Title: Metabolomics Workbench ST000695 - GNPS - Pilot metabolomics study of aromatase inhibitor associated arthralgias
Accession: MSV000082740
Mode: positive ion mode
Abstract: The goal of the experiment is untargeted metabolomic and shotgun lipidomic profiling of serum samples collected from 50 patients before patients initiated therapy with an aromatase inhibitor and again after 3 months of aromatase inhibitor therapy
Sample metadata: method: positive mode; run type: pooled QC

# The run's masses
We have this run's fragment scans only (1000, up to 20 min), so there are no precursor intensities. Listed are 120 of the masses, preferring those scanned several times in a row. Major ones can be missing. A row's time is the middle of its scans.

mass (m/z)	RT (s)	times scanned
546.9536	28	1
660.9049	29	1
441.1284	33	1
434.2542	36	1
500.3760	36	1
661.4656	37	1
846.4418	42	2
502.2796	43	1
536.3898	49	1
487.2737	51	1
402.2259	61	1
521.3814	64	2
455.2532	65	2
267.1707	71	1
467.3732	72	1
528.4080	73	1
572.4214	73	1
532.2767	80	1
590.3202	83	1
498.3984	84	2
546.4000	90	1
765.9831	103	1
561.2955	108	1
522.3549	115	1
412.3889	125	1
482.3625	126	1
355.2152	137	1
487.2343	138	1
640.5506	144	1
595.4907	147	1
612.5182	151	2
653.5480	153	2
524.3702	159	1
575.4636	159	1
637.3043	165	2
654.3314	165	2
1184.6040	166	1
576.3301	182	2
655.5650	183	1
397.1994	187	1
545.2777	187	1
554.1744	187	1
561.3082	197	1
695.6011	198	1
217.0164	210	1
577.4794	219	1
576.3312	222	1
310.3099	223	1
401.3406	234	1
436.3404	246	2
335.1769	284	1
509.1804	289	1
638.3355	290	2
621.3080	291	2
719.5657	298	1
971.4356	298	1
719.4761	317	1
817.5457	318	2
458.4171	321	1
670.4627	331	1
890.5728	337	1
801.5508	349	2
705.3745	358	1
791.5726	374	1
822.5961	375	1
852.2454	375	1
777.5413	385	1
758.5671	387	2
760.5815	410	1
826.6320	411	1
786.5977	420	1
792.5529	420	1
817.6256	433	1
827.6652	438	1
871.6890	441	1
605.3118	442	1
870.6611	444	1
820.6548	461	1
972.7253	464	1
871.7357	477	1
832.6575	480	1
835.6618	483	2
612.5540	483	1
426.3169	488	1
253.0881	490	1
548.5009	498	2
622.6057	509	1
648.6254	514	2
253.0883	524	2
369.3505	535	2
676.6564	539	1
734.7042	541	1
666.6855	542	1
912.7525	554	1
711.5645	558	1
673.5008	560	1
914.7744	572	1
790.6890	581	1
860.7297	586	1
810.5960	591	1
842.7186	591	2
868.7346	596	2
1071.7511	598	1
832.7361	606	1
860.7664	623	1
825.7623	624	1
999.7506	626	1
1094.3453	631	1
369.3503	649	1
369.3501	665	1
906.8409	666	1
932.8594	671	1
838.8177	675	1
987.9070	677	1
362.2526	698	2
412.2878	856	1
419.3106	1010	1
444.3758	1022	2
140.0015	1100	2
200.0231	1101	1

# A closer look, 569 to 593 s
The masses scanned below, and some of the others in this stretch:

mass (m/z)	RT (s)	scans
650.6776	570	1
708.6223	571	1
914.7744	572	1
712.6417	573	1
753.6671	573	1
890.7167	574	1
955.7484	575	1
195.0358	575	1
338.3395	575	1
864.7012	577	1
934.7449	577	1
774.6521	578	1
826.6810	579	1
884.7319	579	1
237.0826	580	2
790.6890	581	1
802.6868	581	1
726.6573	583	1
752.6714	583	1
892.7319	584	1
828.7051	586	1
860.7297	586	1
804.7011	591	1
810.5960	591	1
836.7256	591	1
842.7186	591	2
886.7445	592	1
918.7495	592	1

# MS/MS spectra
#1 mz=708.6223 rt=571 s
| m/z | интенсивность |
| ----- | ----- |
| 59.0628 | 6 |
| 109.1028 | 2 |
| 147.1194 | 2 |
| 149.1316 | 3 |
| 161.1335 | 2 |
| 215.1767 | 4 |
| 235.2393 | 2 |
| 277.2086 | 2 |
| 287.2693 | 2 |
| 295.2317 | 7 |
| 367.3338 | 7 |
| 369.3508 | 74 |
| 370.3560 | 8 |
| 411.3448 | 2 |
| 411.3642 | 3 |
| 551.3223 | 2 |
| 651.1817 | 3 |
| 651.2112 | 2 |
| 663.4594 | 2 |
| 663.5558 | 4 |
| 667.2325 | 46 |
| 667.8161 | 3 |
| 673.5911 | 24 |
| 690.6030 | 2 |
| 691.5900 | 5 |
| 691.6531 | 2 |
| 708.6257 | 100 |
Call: Best ion formula, uncertain: C47H82NO3+. The call may need more than this one scan. Confidence 0.67.
Assigned peaks: 149.1316 C11H17+ | 367.3338 C27H43+ | 369.3508 C27H45+ | 673.5911 C47H77O2+ | 708.6257 C47H82NO3+ (precursor)

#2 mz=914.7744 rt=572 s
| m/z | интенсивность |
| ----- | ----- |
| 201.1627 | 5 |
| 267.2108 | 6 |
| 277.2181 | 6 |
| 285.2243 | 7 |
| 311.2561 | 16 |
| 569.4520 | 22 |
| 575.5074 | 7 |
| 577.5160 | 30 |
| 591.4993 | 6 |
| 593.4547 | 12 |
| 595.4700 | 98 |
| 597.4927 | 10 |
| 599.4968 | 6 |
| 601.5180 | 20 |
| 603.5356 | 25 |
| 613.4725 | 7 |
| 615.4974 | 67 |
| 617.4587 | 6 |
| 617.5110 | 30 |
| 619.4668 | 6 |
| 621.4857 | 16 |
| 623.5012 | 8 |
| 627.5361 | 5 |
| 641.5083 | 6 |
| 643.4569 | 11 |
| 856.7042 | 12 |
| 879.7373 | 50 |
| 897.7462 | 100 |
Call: The ion is C57H104NO7+. Confidence 0.99. Class: Glycerolipids.
Assigned peaks: 201.1627 C15H21+ | 267.2108 C20H27+ | 277.2181 C18H29O2+ | 311.2561 C19H35O3+ | 575.5074 C37H67O4+ | 577.5160 C37H69O4+ | 591.4993 C37H67O5+ | 601.5180 C39H69O4+ | 603.5356 C39H71O4+ | 615.4974 C39H67O5+ | 617.5110 C39H69O5+ | 627.5361 C41H71O4+ | 856.7042 C53H94NO7+ | 879.7373 C57H99O6+

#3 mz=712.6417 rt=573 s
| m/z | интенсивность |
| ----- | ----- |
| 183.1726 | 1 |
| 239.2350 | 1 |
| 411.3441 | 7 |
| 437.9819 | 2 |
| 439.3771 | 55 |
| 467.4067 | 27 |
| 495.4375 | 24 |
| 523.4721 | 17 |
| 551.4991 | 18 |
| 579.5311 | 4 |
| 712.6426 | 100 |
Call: Level 3: TG 40:0 | C43H82O6 | [M+NH4]+.
Assigned peaks: 411.3441 C25H47O4+ | 439.3771 C27H51O4+ | 467.4067 C29H55O4+ | 495.4375 C31H59O4+ | 523.4721 C33H63O4+ | 579.5311 C37H71O4+ | 712.6426 C43H86NO6+ (precursor)

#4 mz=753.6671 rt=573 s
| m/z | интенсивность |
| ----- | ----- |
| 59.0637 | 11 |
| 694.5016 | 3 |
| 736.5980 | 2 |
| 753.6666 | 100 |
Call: The ion is C45H89N2O6+. This ion alone may not settle the call.

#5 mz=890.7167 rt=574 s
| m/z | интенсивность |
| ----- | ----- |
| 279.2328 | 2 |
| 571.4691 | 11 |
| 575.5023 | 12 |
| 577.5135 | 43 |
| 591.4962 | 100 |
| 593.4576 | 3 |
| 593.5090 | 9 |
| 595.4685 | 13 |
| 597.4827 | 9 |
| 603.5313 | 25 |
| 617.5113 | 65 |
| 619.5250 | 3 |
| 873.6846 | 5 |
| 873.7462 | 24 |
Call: Best ion formula, uncertain: C57H96NO6+.
Assigned peaks: 571.4691 C37H63O4+ | 575.5023 C37H67O4+ | 591.4962 C37H67O5+ | 595.4685 C39H63O4+ | 603.5313 C39H71O4+ | 617.5113 C39H69O5+

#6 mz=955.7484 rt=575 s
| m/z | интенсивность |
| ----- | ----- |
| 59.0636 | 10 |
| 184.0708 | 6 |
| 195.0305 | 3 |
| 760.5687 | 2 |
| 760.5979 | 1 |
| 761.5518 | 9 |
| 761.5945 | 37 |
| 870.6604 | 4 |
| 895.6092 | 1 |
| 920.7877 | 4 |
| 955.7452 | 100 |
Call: Best ion formula, uncertain: C61H99N2O6+. This ion alone may not settle the call. Confidence 0.62.
Assigned peaks: 761.5518 C47H73N2O6+ | 761.5945 C49H79NO5+• | 870.6604 C56H88NO6+ | 955.7452 C61H99N2O6+ (precursor)

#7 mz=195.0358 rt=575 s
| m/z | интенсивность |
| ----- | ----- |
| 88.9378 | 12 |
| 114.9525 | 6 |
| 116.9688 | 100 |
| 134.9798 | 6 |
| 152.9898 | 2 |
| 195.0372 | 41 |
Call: Reads as inorganic or metal-containing ion. Confidence 0.80.

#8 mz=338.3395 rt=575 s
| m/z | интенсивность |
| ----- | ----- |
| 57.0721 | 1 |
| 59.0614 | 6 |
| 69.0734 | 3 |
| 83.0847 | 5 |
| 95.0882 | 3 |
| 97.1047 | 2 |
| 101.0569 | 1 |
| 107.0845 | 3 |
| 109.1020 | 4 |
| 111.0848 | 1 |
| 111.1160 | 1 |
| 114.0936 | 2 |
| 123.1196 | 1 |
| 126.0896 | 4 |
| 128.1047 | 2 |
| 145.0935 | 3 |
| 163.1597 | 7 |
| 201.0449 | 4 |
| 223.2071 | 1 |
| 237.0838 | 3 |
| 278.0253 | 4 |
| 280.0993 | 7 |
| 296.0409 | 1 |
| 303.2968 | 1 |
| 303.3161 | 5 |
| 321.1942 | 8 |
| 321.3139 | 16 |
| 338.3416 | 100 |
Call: Best ion formula, uncertain: C22H44NO+.

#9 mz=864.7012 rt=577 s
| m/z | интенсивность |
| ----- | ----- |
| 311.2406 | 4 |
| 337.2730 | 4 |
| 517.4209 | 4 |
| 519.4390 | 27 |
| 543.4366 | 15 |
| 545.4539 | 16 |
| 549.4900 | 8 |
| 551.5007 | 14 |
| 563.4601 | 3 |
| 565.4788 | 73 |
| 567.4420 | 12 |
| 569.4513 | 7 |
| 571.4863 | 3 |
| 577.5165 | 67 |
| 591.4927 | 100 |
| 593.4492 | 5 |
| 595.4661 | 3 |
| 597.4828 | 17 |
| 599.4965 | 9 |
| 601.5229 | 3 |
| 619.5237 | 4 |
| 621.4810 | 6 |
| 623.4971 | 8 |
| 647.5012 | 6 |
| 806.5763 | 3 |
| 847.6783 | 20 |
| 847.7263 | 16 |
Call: The ion is C55H94NO6+. Confidence 0.99.
Assigned peaks: 519.4390 C33H59O4+ | 545.4539 C35H61O4+ | 549.4900 C35H65O4+ | 551.5007 C35H67O4+ | 565.4788 C35H65O5+ | 567.4420 C37H59O4+ | 577.5165 C37H69O4+ | 647.5012 C43H67O4+ | 847.6783 C55H91O6+

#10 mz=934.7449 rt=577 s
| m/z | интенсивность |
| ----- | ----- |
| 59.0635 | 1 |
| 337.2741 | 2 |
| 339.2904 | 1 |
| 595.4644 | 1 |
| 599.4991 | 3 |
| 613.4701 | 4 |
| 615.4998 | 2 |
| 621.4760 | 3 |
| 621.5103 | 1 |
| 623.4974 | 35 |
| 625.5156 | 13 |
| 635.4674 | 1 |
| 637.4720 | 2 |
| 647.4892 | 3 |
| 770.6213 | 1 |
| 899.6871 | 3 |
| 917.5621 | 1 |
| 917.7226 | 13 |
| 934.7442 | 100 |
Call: Best ion formula, uncertain: C59H100NO7+.

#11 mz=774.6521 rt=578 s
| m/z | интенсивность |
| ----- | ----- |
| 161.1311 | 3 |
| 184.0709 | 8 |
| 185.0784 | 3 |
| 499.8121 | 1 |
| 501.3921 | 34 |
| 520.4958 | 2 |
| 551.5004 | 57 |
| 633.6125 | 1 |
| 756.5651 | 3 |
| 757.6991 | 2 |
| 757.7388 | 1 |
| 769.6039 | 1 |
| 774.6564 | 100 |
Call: Best ion formula, uncertain: C46H89NNaO6+. This ion alone may not settle the call. Confidence 0.83.
Assigned peaks: 185.0784 C7H14NaO4+ | 501.3921 C30H54NaO4+ | 774.6564 C46H89NNaO6+ (precursor)

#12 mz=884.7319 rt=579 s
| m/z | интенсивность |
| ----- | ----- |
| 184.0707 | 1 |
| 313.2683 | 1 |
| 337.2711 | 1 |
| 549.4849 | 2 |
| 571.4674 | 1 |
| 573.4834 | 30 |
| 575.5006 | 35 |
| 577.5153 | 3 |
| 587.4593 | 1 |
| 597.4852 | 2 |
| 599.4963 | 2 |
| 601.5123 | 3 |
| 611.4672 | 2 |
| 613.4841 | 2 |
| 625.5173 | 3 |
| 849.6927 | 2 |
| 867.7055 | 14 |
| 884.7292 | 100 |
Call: Best ion formula, uncertain: C55H98NO7+.
Assigned peaks: 549.4849 C35H65O4+ | 575.5006 C37H67O4+ | 577.5153 C37H69O4+ | 597.4852 C39H65O4+ | 611.4672 C39H63O5+ | 613.4841 C39H65O5+ | 625.5173 C41H69O4+ | 849.6927 C55H93O6+ | 867.7055 C55H95O7+ | 884.7292 C55H98NO7+ (precursor)

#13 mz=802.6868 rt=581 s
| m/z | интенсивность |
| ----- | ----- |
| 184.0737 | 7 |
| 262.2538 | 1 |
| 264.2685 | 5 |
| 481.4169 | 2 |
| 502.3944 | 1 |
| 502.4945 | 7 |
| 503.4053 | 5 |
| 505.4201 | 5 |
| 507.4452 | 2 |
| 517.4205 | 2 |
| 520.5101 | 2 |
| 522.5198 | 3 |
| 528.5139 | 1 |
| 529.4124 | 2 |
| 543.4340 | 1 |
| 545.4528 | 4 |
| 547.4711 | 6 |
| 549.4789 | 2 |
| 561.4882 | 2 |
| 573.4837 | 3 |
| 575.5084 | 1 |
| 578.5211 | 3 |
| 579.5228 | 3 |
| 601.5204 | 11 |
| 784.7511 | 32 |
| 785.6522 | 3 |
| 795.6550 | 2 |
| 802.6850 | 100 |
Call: Lipid: TG 47:4 (C50H88O6, [M+NH4]+).
Assigned peaks: 264.2685 C18H34N+ | 520.5101 C34H66NO2+ | 522.5198 C38H66+• | 528.5139 C36H66NO+ | 545.4528 C35H61O4+ | 547.4711 C35H63O4+ | 561.4882 C36H65O4+ | 573.4837 C37H65O4+ | 601.5204 C39H69O4+ | 802.6850 C50H92NO6+ (precursor)

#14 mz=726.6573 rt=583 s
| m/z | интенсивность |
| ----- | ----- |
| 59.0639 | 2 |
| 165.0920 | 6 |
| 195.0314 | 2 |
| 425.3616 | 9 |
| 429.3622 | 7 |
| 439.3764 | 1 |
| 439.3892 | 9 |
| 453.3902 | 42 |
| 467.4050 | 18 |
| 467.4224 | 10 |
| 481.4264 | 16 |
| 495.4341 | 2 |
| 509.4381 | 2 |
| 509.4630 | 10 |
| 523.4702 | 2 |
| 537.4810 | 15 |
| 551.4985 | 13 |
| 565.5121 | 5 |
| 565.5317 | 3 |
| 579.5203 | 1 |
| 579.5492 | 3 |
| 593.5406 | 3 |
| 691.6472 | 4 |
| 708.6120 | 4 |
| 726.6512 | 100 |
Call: Level 3: TG 41:0 | C44H84O6 | [M+NH4]+. Only the total of carbons and double bonds is known.
Assigned peaks: 165.0920 C10H13O2+ | 425.3616 C26H49O4+ | 481.4264 C30H57O4+ | 523.4702 C33H63O4+ | 579.5492 C41H71O+

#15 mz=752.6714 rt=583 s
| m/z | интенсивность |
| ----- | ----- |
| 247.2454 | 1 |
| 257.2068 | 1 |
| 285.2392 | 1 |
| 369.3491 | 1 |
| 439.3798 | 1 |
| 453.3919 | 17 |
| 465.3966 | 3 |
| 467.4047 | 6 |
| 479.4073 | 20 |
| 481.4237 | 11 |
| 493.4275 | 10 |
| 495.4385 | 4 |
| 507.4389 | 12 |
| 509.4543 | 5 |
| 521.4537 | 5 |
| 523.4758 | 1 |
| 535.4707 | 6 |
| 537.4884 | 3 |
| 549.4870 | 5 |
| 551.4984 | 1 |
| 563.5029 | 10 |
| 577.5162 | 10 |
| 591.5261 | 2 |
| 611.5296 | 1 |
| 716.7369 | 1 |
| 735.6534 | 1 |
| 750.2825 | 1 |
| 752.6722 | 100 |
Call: triacylglycerol; TG 43:1; C46H86O6; [M+NH4]+.
Assigned peaks: 369.3491 C27H45+ | 439.3798 C27H51O4+ | 453.3919 C28H53O4+ | 465.3966 C29H53O4+ | 479.4073 C30H55O4+ | 481.4237 C30H57O4+ | 493.4275 C31H57O4+ | 495.4385 C31H59O4+ | 507.4389 C32H59O4+ | 509.4543 C32H61O4+ | 521.4537 C33H61O4+ | 535.4707 C34H63O4+ | 537.4884 C34H65O4+ | 549.4870 C35H65O4+ | 563.5029 C36H67O4+ | 577.5162 C37H69O4+ | 735.6534 C46H87O6+ | 752.6722 C46H90NO6+ (precursor)

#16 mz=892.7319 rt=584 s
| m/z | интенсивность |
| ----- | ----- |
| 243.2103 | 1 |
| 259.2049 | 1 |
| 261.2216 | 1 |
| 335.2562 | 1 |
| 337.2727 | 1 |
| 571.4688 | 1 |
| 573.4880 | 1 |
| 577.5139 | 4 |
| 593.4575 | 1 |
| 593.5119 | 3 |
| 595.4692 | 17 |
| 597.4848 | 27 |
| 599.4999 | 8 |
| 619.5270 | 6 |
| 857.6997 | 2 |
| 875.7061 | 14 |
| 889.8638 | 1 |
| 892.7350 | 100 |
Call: [M+NH4]+ of TG 54:8, C57H94O6 (rule-based lipid annotation).
Assigned peaks: 261.2216 C18H29O+ | 337.2727 C21H37O3+ | 593.5119 C37H69O5+ | 595.4692 C39H63O4+ | 597.4848 C39H65O4+ | 599.4999 C39H67O4+ | 619.5270 C39H71O5+ | 857.6997 C57H93O5+ | 875.7061 C57H95O6+ | 892.7350 C57H98NO6+ (precursor)

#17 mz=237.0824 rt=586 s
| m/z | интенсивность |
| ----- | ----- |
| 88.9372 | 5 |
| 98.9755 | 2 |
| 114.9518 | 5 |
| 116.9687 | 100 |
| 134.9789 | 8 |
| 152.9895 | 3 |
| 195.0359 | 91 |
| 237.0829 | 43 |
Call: Reads as inorganic or metal-containing ion. Confidence 0.93.

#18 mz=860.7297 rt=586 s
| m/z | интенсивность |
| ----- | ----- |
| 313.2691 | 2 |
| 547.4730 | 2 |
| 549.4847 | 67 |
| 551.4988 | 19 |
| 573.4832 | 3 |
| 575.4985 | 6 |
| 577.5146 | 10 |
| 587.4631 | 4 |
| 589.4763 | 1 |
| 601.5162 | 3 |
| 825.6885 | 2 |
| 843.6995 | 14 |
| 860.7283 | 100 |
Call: Ion C53H98NO7+, likely [M+NH4]+ of C53H94O7; structure open. Confidence 0.98.
Assigned peaks: 549.4847 C35H65O4+ | 587.4631 C37H63O5+ | 601.5162 C39H69O4+ | 860.7283 C53H98NO7+ (precursor)

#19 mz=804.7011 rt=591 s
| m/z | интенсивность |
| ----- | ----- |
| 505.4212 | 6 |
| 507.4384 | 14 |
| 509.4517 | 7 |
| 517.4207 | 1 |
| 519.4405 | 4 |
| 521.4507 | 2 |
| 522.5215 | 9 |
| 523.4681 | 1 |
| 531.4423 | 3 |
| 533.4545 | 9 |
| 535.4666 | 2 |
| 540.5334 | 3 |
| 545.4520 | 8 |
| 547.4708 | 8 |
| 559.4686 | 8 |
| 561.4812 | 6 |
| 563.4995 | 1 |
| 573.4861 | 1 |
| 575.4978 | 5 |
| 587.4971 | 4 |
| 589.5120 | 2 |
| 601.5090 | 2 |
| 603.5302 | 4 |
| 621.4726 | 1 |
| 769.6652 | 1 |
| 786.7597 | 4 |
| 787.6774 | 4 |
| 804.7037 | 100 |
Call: The ion is C50H94NO6+. Confidence 0.98. Class: Glycerolipids.
Assigned peaks: 507.4384 C32H59O4+ | 519.4405 C33H59O4+ | 522.5215 C34H68NO2+ | 531.4423 C34H59O4+ | 533.4545 C34H61O4+ | 540.5334 C34H70NO3+ | 547.4708 C35H63O4+ | 559.4686 C36H63O4+ | 563.4995 C36H67O4+ | 573.4861 C37H65O4+ | 601.5090 C38H67NO4+• | 769.6652 C50H89O5+ | 787.6774 C50H91O6+ | 804.7037 C50H94NO6+ (precursor)

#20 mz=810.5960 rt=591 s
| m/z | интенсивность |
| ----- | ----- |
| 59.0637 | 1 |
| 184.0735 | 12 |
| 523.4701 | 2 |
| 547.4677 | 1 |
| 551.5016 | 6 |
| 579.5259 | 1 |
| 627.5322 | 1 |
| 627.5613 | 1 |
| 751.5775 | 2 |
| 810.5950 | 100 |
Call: phosphatidylcholine; PC 38:4; C46H84NO8P; [M+H]+.
Assigned peaks: 184.0735 C5H15NO4P+ | 523.4701 C33H63O4+ | 551.5016 C35H67O4+ | 627.5322 C41H71O4+ | 810.5950 C46H85NO8P+ (precursor)

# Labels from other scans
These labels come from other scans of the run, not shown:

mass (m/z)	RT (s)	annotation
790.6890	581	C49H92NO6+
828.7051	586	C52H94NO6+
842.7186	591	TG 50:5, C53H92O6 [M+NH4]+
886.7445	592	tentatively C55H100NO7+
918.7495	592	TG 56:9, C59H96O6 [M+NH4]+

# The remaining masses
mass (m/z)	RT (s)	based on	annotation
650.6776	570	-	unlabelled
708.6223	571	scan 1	tentatively C47H82NO3+
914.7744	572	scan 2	C57H104NO7+
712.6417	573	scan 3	TG 40:0, C43H82O6 [M+NH4]+
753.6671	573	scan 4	probably C45H89N2O6+
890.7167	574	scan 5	tentatively C57H96NO6+
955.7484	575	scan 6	tentatively C61H99N2O6+
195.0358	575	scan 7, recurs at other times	probably an inorganic or metal-containing ion (perhaps background, or a peak's tail)
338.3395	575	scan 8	tentatively C22H44NO+
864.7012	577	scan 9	C55H94NO6+
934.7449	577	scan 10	tentatively C59H100NO7+
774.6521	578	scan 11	tentatively C46H89NNaO6+
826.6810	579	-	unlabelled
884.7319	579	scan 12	tentatively C55H98NO7+
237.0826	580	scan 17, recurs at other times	probably an inorganic or metal-containing ion (perhaps background, or a peak's tail)
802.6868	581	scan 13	TG 47:4, C50H88O6 [M+NH4]+
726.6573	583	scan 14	TG 41:0, C44H84O6 [M+NH4]+
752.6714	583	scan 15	TG 43:1, C46H86O6 [M+NH4]+
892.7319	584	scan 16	TG 54:8, C57H94O6 [M+NH4]+
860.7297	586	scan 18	probably C53H94O7 [M+NH4]+
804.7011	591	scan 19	C50H94NO6+
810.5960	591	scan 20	PC 38:4, C46H84NO8P [M+H]+
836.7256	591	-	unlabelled